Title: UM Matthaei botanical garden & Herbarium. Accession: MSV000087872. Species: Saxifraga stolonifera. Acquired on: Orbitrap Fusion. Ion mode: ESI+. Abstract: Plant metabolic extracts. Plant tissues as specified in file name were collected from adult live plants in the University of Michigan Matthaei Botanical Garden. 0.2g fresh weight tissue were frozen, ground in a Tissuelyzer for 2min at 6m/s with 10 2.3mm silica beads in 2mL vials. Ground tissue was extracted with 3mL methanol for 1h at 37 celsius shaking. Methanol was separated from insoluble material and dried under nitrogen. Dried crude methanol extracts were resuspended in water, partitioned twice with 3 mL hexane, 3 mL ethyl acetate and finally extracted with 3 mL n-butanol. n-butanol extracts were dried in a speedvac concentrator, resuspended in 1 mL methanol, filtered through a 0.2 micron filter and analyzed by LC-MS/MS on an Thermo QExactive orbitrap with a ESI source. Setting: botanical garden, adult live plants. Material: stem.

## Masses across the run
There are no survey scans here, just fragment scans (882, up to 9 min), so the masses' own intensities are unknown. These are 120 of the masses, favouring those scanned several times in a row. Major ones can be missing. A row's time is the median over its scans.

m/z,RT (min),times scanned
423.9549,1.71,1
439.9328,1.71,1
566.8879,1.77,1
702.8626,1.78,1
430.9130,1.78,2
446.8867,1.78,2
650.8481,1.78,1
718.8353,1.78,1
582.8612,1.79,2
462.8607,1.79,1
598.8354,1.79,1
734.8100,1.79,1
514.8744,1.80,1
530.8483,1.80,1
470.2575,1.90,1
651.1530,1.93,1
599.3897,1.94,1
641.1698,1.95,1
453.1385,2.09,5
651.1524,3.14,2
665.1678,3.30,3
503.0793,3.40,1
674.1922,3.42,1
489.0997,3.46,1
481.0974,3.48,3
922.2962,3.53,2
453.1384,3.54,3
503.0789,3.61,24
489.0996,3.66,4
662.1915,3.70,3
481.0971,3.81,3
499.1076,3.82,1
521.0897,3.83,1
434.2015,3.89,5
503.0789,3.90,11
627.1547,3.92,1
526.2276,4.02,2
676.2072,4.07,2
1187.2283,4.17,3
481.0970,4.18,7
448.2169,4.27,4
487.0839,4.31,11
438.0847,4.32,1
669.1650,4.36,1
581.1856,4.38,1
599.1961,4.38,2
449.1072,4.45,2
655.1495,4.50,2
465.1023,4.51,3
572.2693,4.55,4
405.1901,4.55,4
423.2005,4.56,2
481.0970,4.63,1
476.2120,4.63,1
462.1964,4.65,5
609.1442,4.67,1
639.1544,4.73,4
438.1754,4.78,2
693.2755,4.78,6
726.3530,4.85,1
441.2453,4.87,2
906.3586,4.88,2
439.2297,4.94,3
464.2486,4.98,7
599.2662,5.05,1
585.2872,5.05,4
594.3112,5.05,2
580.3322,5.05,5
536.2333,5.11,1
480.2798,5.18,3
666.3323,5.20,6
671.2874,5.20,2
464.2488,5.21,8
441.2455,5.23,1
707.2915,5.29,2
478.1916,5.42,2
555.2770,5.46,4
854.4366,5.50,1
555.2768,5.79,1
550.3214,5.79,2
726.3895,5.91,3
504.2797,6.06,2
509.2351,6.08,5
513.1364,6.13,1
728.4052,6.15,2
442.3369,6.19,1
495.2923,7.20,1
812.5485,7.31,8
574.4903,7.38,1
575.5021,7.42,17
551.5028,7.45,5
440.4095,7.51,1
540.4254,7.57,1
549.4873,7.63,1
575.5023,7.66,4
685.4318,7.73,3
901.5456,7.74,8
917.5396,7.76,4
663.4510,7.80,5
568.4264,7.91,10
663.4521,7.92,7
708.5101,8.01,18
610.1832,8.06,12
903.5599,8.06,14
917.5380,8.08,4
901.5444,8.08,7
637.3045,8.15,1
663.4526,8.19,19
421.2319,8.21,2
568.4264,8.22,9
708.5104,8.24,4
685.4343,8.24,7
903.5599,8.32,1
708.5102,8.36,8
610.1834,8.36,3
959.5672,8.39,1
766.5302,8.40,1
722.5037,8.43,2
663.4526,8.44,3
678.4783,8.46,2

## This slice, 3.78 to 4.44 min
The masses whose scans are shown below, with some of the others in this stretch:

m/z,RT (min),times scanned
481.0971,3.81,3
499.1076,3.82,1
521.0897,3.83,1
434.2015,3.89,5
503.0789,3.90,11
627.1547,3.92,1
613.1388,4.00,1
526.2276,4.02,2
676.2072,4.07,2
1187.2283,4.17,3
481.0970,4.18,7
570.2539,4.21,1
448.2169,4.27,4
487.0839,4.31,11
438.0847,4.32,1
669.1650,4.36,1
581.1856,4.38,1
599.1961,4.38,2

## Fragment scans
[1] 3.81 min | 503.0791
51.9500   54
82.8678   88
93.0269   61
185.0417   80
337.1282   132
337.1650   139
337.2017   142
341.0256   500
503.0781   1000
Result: The ion is C21H20NaO13+. A better scan would help confirm this.

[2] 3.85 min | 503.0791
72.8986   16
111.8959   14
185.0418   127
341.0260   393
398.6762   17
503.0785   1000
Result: Ion C21H20NaO13+, likely [M+Na]+ of C21H20O13; structure open.
Peaks:
- 185.0418 C6H10NaO5+
- 341.0260 C15H10NaO8+
- 503.0785 precursor
Candidates for C21H20O13 [M+Na]+, with the chance of each:
- 0.48 Myricetin-3-O-galactoside, O=c1c(OC2OC(CO)C(O)C(O)C2O)c(-c2cc(O)c(O)c(O)c2)oc2cc(O)cc(O)c12
- 0.52 something else

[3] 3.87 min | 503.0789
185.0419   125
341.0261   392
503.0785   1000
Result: [M+Na]+ of C21H20O13; a weak lead is Myricetin-3-O-galactoside, O=c1c(OC2OC(CO)C(O)C(O)C2O)c(-c2cc(O)c(O)c(O)c2)oc2cc(O)cc(O)c12 or something close to it.
Peaks:
- 185.0419 C6H10NaO5+
- 341.0261 C15H10NaO8+
- 503.0785 precursor

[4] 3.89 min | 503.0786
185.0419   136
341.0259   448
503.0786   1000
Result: [M+Na]+ of C21H20O13; a weak lead is Myricetin-3-O-galactoside, O=c1c(OC2OC(CO)C(O)C(O)C2O)c(-c2cc(O)c(O)c(O)c2)oc2cc(O)cc(O)c12 or something close to it.
Peaks:
- 185.0419 C6H10NaO5+
- 341.0259 C15H10NaO8+
- 503.0786 precursor

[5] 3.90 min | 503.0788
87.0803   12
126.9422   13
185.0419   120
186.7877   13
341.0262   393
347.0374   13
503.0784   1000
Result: [M+Na]+ of C21H20O13; probably Gossypin, O=c1c(O)c(-c2ccc(O)c(O)c2)oc2c(OC3OC(CO)C(O)C(O)C3O)c(O)cc(O)c12 or a near isomer. Class: Flavonoids.
Peaks:
- 185.0419 C6H10NaO5+
- 341.0262 C15H10NaO8+
- 503.0784 precursor

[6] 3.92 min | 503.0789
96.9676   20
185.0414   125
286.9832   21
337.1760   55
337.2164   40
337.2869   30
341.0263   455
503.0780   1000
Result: Ion C21H20NaO13+, likely [M+Na]+ of C21H20O13; structure open.
Peaks:
- 185.0414 C6H10NaO5+
- 341.0263 C15H10NaO8+
- 503.0780 precursor
Candidates for C21H20O13 [M+Na]+, with the chance of each:
- 0.17 Gossypin, O=c1c(O)c(-c2ccc(O)c(O)c2)oc2c(OC3OC(CO)C(O)C(O)C3O)c(O)cc(O)c12
- 0.10 Myricetin-3-O-galactoside, O=c1c(OC2OC(CO)C(O)C(O)C2O)c(-c2cc(O)c(O)c(O)c2)oc2cc(O)cc(O)c12
- 0.04 Quercetagitrin, O=c1c(O)c(-c2ccc(O)c(O)c2)oc2cc(OC3OC(CO)C(O)C(O)C3O)c(O)c(O)c12
- 0.69 something else

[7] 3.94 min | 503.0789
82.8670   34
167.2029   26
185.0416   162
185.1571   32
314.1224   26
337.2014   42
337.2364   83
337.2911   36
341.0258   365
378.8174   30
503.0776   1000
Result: [M+Na]+ of C21H20O13; a weak lead is Gossypin, O=c1c(O)c(-c2ccc(O)c(O)c2)oc2c(OC3OC(CO)C(O)C(O)C3O)c(O)cc(O)c12 or something close to it. A better scan would help confirm this.
Peaks:
- 185.0416 C6H10NaO5+
- 341.0258 C15H10NaO8+
- 503.0776 precursor

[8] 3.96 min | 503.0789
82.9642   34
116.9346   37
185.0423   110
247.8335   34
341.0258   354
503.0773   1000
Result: Ion C21H20NaO13+, likely [M+Na]+ of C21H20O13; structure open.
Peaks:
- 185.0423 C6H10NaO5+
- 341.0258 C15H10NaO8+
- 503.0773 precursor
Candidates for C21H20O13 [M+Na]+, with the chance of each:
- 0.41 Myricetin-3-O-galactoside, O=c1c(OC2OC(CO)C(O)C(O)C2O)c(-c2cc(O)c(O)c(O)c2)oc2cc(O)cc(O)c12
- 0.59 something else

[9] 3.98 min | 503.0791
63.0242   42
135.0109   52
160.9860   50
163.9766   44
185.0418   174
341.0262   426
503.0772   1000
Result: Ion C21H20NaO13+, likely [M+Na]+ of C21H20O13; structure open.
Peaks:
- 185.0418 C6H10NaO5+
- 341.0262 C15H10NaO8+
- 503.0772 precursor
Candidates for C21H20O13 [M+Na]+, with the chance of each:
- 0.38 Myricetin-3-O-galactoside, O=c1c(OC2OC(CO)C(O)C(O)C2O)c(-c2cc(O)c(O)c(O)c2)oc2cc(O)cc(O)c12
- 0.04 Gossypin, O=c1c(O)c(-c2ccc(O)c(O)c2)oc2c(OC3OC(CO)C(O)C(O)C3O)c(O)cc(O)c12
- 0.58 something else

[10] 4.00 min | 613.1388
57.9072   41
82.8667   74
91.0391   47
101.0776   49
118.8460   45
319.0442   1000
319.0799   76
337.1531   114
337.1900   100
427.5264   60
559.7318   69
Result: Ion C26H29O17+, likely [M+H]+ of C26H28O17; structure open. A better scan would help confirm this.
Peaks:
- 91.0391 C3H7O3+
- 319.0442 C15H11O8+
- 319.0799 C16H15O7+
Candidates for C26H28O17 [M+H]+, with the chance of each:
- 0.09 O=c1c(OC2OC(CO)C(O)C(O)C2O)c(-c2cc(O)c(O)c(OC3OCC(O)C(O)C3O)c2)oc2cc(O)cc(O)c12
- 0.04 O=c1c(OC2OC(CO)C(O)C(O)C2OC2OCC(O)C(O)C2O)c(-c2cc(O)c(O)c(O)c2)oc2cc(O)cc(O)c12
- 0.03 O=c1c(OC2OC(COC3OCC(O)C(O)C3O)C(O)C(O)C2O)c(-c2cc(O)c(O)c(O)c2)oc2cc(O)cc(O)c12
- 0.84 something else

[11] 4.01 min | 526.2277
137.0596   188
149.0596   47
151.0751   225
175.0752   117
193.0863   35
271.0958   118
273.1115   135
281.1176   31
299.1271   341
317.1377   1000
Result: [M+NH4]+ of C25H32O11; a weak lead is 4,7'-Epoxy-3'-methoxy-4',5,9,9'-lignanetetrol 9'-glucoside, COc1cc(C2Oc3c(O)cc(CCCO)cc3C2COC2OC(CO)C(O)C(O)C2O)ccc1O or something close to it. Class: 2-arylbenzofuran flavonoids.
Peaks:
- 137.0596 C8H9O2+
- 149.0596 C9H9O2+
- 151.0751 C9H11O2+
- 175.0752 C11H11O2+
- 271.0958 C16H15O4+
- 273.1115 C16H17O4+
- 299.1271 C18H19O4+
- 317.1377 C18H21O5+
Candidates for C25H32O11 [M+NH4]+, with the chance of each:
- 0.28 4,7'-Epoxy-3'-methoxy-4',5,9,9'-lignanetetrol 9'-glucoside, COc1cc(C2Oc3c(O)cc(CCCO)cc3C2COC2OC(CO)C(O)C(O)C2O)ccc1O
- 0.04 Massonianoside D, COc1cc(C2Oc3c(O)cc(CCCO)cc3C2CO)ccc1OC1OC(CO)C(O)C(O)C1O
- 0.68 something else

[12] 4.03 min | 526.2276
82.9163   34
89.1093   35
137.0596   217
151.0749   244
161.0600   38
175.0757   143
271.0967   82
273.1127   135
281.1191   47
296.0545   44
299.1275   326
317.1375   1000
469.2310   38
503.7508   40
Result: [M+NH4]+ of C25H32O11; a weak lead is 4,7'-Epoxy-3'-methoxy-4',5,9,9'-lignanetetrol 9'-glucoside, COc1cc(C2Oc3c(O)cc(CCCO)cc3C2COC2OC(CO)C(O)C(O)C2O)ccc1O or something close to it.
Peaks:
- 137.0596 C8H9O2+
- 151.0749 C9H11O2+
- 175.0757 C11H11O2+
- 271.0967 C16H15O4+
- 273.1127 C16H17O4+
- 299.1275 C18H19O4+
- 317.1375 C18H21O5+
Candidates for C25H32O11 [M+NH4]+, with the chance of each:
- 0.28 4,7'-Epoxy-3'-methoxy-4',5,9,9'-lignanetetrol 9'-glucoside, COc1cc(C2Oc3c(O)cc(CCCO)cc3C2COC2OC(CO)C(O)C(O)C2O)ccc1O
- 0.04 Massonianoside D, COc1cc(C2Oc3c(O)cc(CCCO)cc3C2CO)ccc1OC1OC(CO)C(O)C(O)C1O
- 0.68 something else

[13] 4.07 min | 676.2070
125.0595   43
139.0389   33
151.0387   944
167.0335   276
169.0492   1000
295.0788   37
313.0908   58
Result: Ion C28H38NO18+, likely [M+NH4]+ of C28H34O18; structure open.
Peaks:
- 125.0595 C7H9O2+
- 151.0387 C8H7O3+
- 167.0335 C8H7O4+
- 169.0492 C8H9O4+
- 313.0908 C14H17O8+

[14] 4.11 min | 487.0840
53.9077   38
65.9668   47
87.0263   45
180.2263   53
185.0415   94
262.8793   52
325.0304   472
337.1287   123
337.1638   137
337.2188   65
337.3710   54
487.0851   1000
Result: The ion is C21H20NaO12+.

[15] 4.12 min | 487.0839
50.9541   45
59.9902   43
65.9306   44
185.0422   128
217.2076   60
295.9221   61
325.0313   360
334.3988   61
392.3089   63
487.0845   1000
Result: [M+Na]+ of C21H20O12; a weak lead is Isoquercitroside, O=c1c(OC2OC(C(O)CO)C(O)C2O)c(-c2ccc(O)c(O)c2)oc2cc(O)cc(O)c12 or something close to it. Class: Flavonoids.
Peaks:
- 185.0422 C6H10NaO5+
- 325.0313 C15H10NaO7+
- 487.0845 precursor

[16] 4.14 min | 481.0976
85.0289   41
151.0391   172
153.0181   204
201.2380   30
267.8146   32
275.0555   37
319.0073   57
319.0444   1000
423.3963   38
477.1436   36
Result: [M+H]+ of C21H20O13; a weak lead is 11-o-Galloylbergenin, COc1c(O)cc2c(c1O)C1OC(COC(=O)c3cc(O)c(O)c(O)c3)C(O)C(O)C1OC2=O or something close to it.
Peaks:
- 85.0289 C4H5O2+
- 151.0391 C8H7O3+
- 153.0181 C7H5O4+
- 319.0444 C15H11O8+
Candidates for C21H20O13 [M+H]+, with the chance of each:
- 0.28 11-o-Galloylbergenin, COc1c(O)cc2c(c1O)C1OC(COC(=O)c3cc(O)c(O)c(O)c3)C(O)C(O)C1OC2=O
- 0.07 O=C1C(=O)C(c2cc(O)c(O)c(OC3OC(CO)C(O)C(O)C3O)c2)Oc2cc(O)cc(O)c21
- 0.65 something else

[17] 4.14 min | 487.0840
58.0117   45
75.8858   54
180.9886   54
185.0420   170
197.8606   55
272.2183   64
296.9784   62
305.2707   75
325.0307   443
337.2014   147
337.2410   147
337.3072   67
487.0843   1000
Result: Ion C21H20NaO12+, likely [M+Na]+ of C21H20O12; structure open.

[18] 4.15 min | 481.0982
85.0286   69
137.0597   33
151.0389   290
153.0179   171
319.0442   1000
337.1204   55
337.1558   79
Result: Ion C21H21O13+, likely [M+H]+ of C21H20O13; structure open.
Peaks:
- 85.0286 C4H5O2+
- 151.0389 C8H7O3+
- 153.0179 C7H5O4+
- 319.0442 C15H11O8+

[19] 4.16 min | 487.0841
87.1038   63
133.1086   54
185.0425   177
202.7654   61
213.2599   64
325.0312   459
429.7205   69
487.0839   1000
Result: [M+Na]+ of C21H20O12; a weak lead is Isoquercitroside, O=c1c(OC2OC(C(O)CO)C(O)C2O)c(-c2ccc(O)c(O)c2)oc2cc(O)cc(O)c12 or something close to it.
Peaks:
- 185.0425 C6H10NaO5+
- 325.0312 C15H10NaO7+
- 487.0839 precursor

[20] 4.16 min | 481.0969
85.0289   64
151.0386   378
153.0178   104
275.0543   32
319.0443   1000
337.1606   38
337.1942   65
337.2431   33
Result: Ion C21H21O13+, likely [M+H]+ of C21H20O13; structure open.
Peaks:
- 85.0289 C4H5O2+
- 151.0386 C8H7O3+
- 153.0178 C7H5O4+
- 319.0443 C15H11O8+

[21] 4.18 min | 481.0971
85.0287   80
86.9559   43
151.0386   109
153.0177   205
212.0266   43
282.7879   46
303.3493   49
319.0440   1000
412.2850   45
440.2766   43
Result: Ion C21H21O13+, likely [M+H]+ of C21H20O13; structure open. Class: Flavonoids.
Peaks:
- 85.0287 C4H5O2+
- 151.0386 C8H7O3+
- 153.0177 C7H5O4+
- 319.0440 C15H11O8+

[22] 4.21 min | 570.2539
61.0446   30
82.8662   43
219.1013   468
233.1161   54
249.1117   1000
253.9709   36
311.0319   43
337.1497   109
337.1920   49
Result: Ion C27H40NO12+, likely [M+NH4]+ of C27H36O12; structure open. Class: Lignan glycosides.
Peaks:
- 219.1013 C13H15O3+
- 249.1117 C14H17O4+
- 337.1497 C14H25O9+

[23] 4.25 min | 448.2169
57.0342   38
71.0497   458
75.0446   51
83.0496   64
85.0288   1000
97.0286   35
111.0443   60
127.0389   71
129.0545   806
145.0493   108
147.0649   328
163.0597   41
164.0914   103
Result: [M+NH4]+ of C20H30O10; a weak lead is CC1OC(OC2C(O)C(CO)OC(OCCc3ccccc3)C2O)C(O)C(O)C1O or something close to it.
Peaks:
- 71.0497 C4H7O+
- 75.0446 C3H7O2+
- 83.0496 C5H7O+
- 85.0288 C4H5O2+
- 111.0443 C6H7O2+
- 127.0389 C6H7O3+
- 129.0545 C6H9O3+
- 145.0493 C6H9O4+
- 147.0649 C6H11O4+
- 163.0597 C6H11O5+
- 164.0914 C6H14NO4+

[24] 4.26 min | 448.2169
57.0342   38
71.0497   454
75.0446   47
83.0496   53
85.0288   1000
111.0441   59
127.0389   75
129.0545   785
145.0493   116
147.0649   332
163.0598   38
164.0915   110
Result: [M+NH4]+ of C20H30O10; a weak lead is CC1OC(OC2C(O)C(CO)OC(OCCc3ccccc3)C2O)C(O)C(O)C1O or something close to it. Class: Organooxygen compounds.
Peaks:
- 71.0497 C4H7O+
- 75.0446 C3H7O2+
- 83.0496 C5H7O+
- 85.0288 C4H5O2+
- 111.0441 C6H7O2+
- 127.0389 C6H7O3+
- 129.0545 C6H9O3+
- 145.0493 C6H9O4+
- 147.0649 C6H11O4+
- 164.0915 C6H14NO4+

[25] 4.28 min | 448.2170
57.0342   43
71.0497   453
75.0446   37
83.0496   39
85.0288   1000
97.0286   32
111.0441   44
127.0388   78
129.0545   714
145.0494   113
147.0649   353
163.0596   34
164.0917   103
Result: [M+NH4]+ of C20H30O10; a weak lead is CC1OC(OC2C(O)C(CO)OC(OCCc3ccccc3)C2O)C(O)C(O)C1O or something close to it.
Peaks:
- 57.0342 C3H5O+
- 71.0497 C4H7O+
- 85.0288 C4H5O2+
- 111.0441 C6H7O2+
- 127.0388 C6H7O3+
- 129.0545 C6H9O3+
- 145.0494 C6H9O4+
- 147.0649 C6H11O4+
- 164.0917 C6H14NO4+

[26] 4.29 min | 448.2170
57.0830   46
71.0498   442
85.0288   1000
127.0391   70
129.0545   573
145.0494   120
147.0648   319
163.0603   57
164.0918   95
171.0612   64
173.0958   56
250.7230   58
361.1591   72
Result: [M+NH4]+ of C20H30O10; a weak lead is CC1OC(OC2C(O)C(CO)OC(OCCc3ccccc3)C2O)C(O)C(O)C1O or something close to it. Class: Organooxygen compounds.
Peaks:
- 71.0498 C4H7O+
- 85.0288 C4H5O2+
- 127.0391 C6H7O3+
- 129.0545 C6H9O3+
- 145.0494 C6H9O4+
- 147.0648 C6H11O4+
- 163.0603 C6H11O5+
- 164.0918 C6H14NO4+
- 173.0958 C12H13O+

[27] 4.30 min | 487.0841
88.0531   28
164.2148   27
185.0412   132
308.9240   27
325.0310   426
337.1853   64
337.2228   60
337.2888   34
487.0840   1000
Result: [M+Na]+ of C21H20O12; a weak lead is Isoquercitroside, O=c1c(OC2OC(C(O)CO)C(O)C2O)c(-c2ccc(O)c(O)c2)oc2cc(O)cc(O)c12 or something close to it.
Peaks:
- 325.0310 C15H10NaO7+
- 487.0840 precursor

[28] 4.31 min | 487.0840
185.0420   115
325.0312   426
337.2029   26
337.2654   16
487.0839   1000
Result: [M+Na]+ of C21H20O12; a weak lead is Isoquercitroside, O=c1c(OC2OC(C(O)CO)C(O)C2O)c(-c2ccc(O)c(O)c2)oc2cc(O)cc(O)c12 or something close to it.
Peaks:
- 185.0420 C6H10NaO5+
- 325.0312 C15H10NaO7+
- 487.0839 precursor

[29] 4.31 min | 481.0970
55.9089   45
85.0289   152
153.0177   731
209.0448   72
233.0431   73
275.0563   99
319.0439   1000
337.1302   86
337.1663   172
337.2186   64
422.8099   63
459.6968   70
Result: [M+H]+ of C21H20O13; a weak lead is 11-o-Galloylbergenin, COc1c(O)cc2c(c1O)C1OC(COC(=O)c3cc(O)c(O)c(O)c3)C(O)C(O)C1OC2=O or something close to it.
Peaks:
- 85.0289 C4H5O2+
- 153.0177 C7H5O4+
- 209.0448 C10H9O5+
- 275.0563 C14H11O6+
- 319.0439 C15H11O8+
Candidates for C21H20O13 [M+H]+, with the chance of each:
- 0.28 11-o-Galloylbergenin, COc1c(O)cc2c(c1O)C1OC(COC(=O)c3cc(O)c(O)c(O)c3)C(O)C(O)C1OC2=O
- 0.07 O=C1C(=O)C(c2cc(O)c(O)c(OC3OC(CO)C(O)C(O)C3O)c2)Oc2cc(O)cc(O)c21
- 0.65 something else

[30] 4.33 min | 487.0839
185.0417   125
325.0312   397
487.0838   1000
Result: [M+Na]+ of C21H20O12; a weak lead is Hyperoside, O=c1c(OC2OC(CO)C(O)C(O)C2O)c(-c2ccc(O)c(O)c2)oc2cc(O)cc(O)c12 or something close to it.
Peaks:
- 185.0417 C6H10NaO5+
- 325.0312 C15H10NaO7+
- 487.0838 precursor

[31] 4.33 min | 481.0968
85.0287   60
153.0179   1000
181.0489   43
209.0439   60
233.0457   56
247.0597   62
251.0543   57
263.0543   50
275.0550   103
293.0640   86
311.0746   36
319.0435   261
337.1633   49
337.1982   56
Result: [M+H]+ of C21H20O13; a weak lead is 11-o-Galloylbergenin, COc1c(O)cc2c(c1O)C1OC(COC(=O)c3cc(O)c(O)c(O)c3)C(O)C(O)C1OC2=O or something close to it.
Peaks:
- 85.0287 C4H5O2+
- 153.0179 C7H5O4+
- 181.0489 C9H9O4+
- 209.0439 C10H9O5+
- 233.0457 C12H9O5+
- 247.0597 C13H11O5+
- 251.0543 C12H11O6+
- 263.0543 C13H11O6+
- 275.0550 C14H11O6+
Candidates for C21H20O13 [M+H]+, with the chance of each:
- 0.28 11-o-Galloylbergenin, COc1c(O)cc2c(c1O)C1OC(COC(=O)c3cc(O)c(O)c(O)c3)C(O)C(O)C1OC2=O
- 0.07 O=C1C(=O)C(c2cc(O)c(O)c(OC3OC(CO)C(O)C(O)C3O)c2)Oc2cc(O)cc(O)c21
- 0.65 something else

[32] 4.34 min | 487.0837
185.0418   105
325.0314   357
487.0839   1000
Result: [M+Na]+ of C21H20O12; a weak lead is Isoquercitroside, O=c1c(OC2OC(C(O)CO)C(O)C2O)c(-c2ccc(O)c(O)c2)oc2cc(O)cc(O)c12 or something close to it.
Peaks:
- 185.0418 C6H10NaO5+
- 325.0314 C15H10NaO7+
- 487.0839 precursor

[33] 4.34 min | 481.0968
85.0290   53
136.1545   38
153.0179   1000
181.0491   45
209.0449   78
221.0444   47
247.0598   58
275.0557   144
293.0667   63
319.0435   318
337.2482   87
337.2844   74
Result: [M+H]+ of C21H20O13; a weak lead is 11-o-Galloylbergenin, COc1c(O)cc2c(c1O)C1OC(COC(=O)c3cc(O)c(O)c(O)c3)C(O)C(O)C1OC2=O or something close to it.
Peaks:
- 85.0290 C4H5O2+
- 153.0179 C7H5O4+
- 181.0491 C9H9O4+
- 209.0449 C10H9O5+
- 221.0444 C11H9O5+
- 247.0598 C13H11O5+
- 275.0557 C14H11O6+
- 293.0667 C14H13O7+
- 319.0435 C15H11O8+
Candidates for C21H20O13 [M+H]+, with the chance of each:
- 0.28 11-o-Galloylbergenin, COc1c(O)cc2c(c1O)C1OC(COC(=O)c3cc(O)c(O)c(O)c3)C(O)C(O)C1OC2=O
- 0.07 O=C1C(=O)C(c2cc(O)c(O)c(OC3OC(CO)C(O)C(O)C3O)c2)Oc2cc(O)cc(O)c21
- 0.65 something else

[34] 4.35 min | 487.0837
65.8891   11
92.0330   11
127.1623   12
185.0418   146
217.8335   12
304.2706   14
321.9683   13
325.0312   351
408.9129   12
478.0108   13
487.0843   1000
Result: [M+Na]+ of C21H20O12; a weak lead is Isoquercitroside, O=c1c(OC2OC(C(O)CO)C(O)C2O)c(-c2ccc(O)c(O)c2)oc2cc(O)cc(O)c12 or something close to it.
Peaks:
- 185.0418 C6H10NaO5+
- 325.0312 C15H10NaO7+
- 487.0843 precursor

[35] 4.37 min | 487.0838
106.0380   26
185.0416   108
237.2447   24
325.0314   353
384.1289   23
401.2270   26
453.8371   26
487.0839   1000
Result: [M+Na]+ of C21H20O12; a weak lead is Isoquercitroside, O=c1c(OC2OC(C(O)CO)C(O)C2O)c(-c2ccc(O)c(O)c2)oc2cc(O)cc(O)c12 or something close to it.
Peaks:
- 185.0416 C6H10NaO5+
- 325.0314 C15H10NaO7+
- 487.0839 precursor

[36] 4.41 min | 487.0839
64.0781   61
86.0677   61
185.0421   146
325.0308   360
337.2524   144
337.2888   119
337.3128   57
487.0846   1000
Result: [M+Na]+ of C21H20O12; a weak lead is Hyperoside, O=c1c(OC2OC(CO)C(O)C(O)C2O)c(-c2ccc(O)c(O)c2)oc2cc(O)cc(O)c12 or something close to it.
Peaks:
- 185.0421 C6H10NaO5+
- 325.0308 C15H10NaO7+
- 487.0846 precursor
Candidates for C21H20O12 [M+Na]+, with the chance of each:
- 0.35 Hyperoside, O=c1c(OC2OC(CO)C(O)C(O)C2O)c(-c2ccc(O)c(O)c2)oc2cc(O)cc(O)c12
- 0.05 Isoquercitroside, O=c1c(OC2OC(C(O)CO)C(O)C2O)c(-c2ccc(O)c(O)c2)oc2cc(O)cc(O)c12
- 0.04 O=c1c(OC2OC(O)C(O)C(O)C2CO)c(-c2ccc(O)c(O)c2)oc2cc(O)cc(O)c12
- 0.56 something else

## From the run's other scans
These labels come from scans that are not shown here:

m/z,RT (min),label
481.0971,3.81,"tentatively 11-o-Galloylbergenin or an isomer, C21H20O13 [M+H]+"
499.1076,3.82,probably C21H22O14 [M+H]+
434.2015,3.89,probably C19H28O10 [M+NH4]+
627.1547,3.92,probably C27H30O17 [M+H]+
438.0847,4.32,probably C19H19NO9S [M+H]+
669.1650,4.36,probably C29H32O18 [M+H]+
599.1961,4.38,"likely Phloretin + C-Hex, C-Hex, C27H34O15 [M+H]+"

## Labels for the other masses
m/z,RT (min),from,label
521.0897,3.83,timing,probably [M+Na]+ of the molecule that gives 499.1076 (C21H22O14)
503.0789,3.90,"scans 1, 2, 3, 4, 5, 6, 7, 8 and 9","likely Gossypin or an isomer, C21H20O13 [M+Na]+"
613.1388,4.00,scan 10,probably C26H28O17 [M+H]+
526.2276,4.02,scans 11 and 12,"tentatively 4,7'-Epoxy-3'-methoxy-4',5,9,9'-lignanetetrol 9'-glucoside or an isomer, C25H32O11 [M+NH4]+"
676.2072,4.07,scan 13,probably C28H34O18 [M+NH4]+
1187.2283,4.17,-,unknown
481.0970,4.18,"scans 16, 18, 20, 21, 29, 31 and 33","tentatively 11-o-Galloylbergenin or an isomer, C21H20O13 [M+H]+"
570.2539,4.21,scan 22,probably C27H36O12 [M+NH4]+
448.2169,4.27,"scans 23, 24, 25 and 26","tentatively CC1OC(OC2C(O)C(CO)OC(OCCc3ccccc3)C2O)C(O)C(O)C1O or an isomer, C20H30O10 [M+NH4]+"
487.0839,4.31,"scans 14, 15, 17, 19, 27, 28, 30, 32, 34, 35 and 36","tentatively Isoquercitroside or an isomer, C21H20O12 [M+Na]+"
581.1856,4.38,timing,"probably [M+H-H2O]+ of the molecule that gives 599.1961 (likely Phloretin + C-Hex, C-Hex)"

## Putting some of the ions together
- At 3.82 min, 2 masses probably come from one molecule, C21H22O14: 499.1076 [M+H]+ and 521.0897 [M+Na]+.
- At 4.38 min, 2 masses probably come from one molecule, likely Phloretin + C-Hex, C-Hex (C27H34O15): 599.1961 [M+H]+ and 581.1856 [M+H-H2O]+.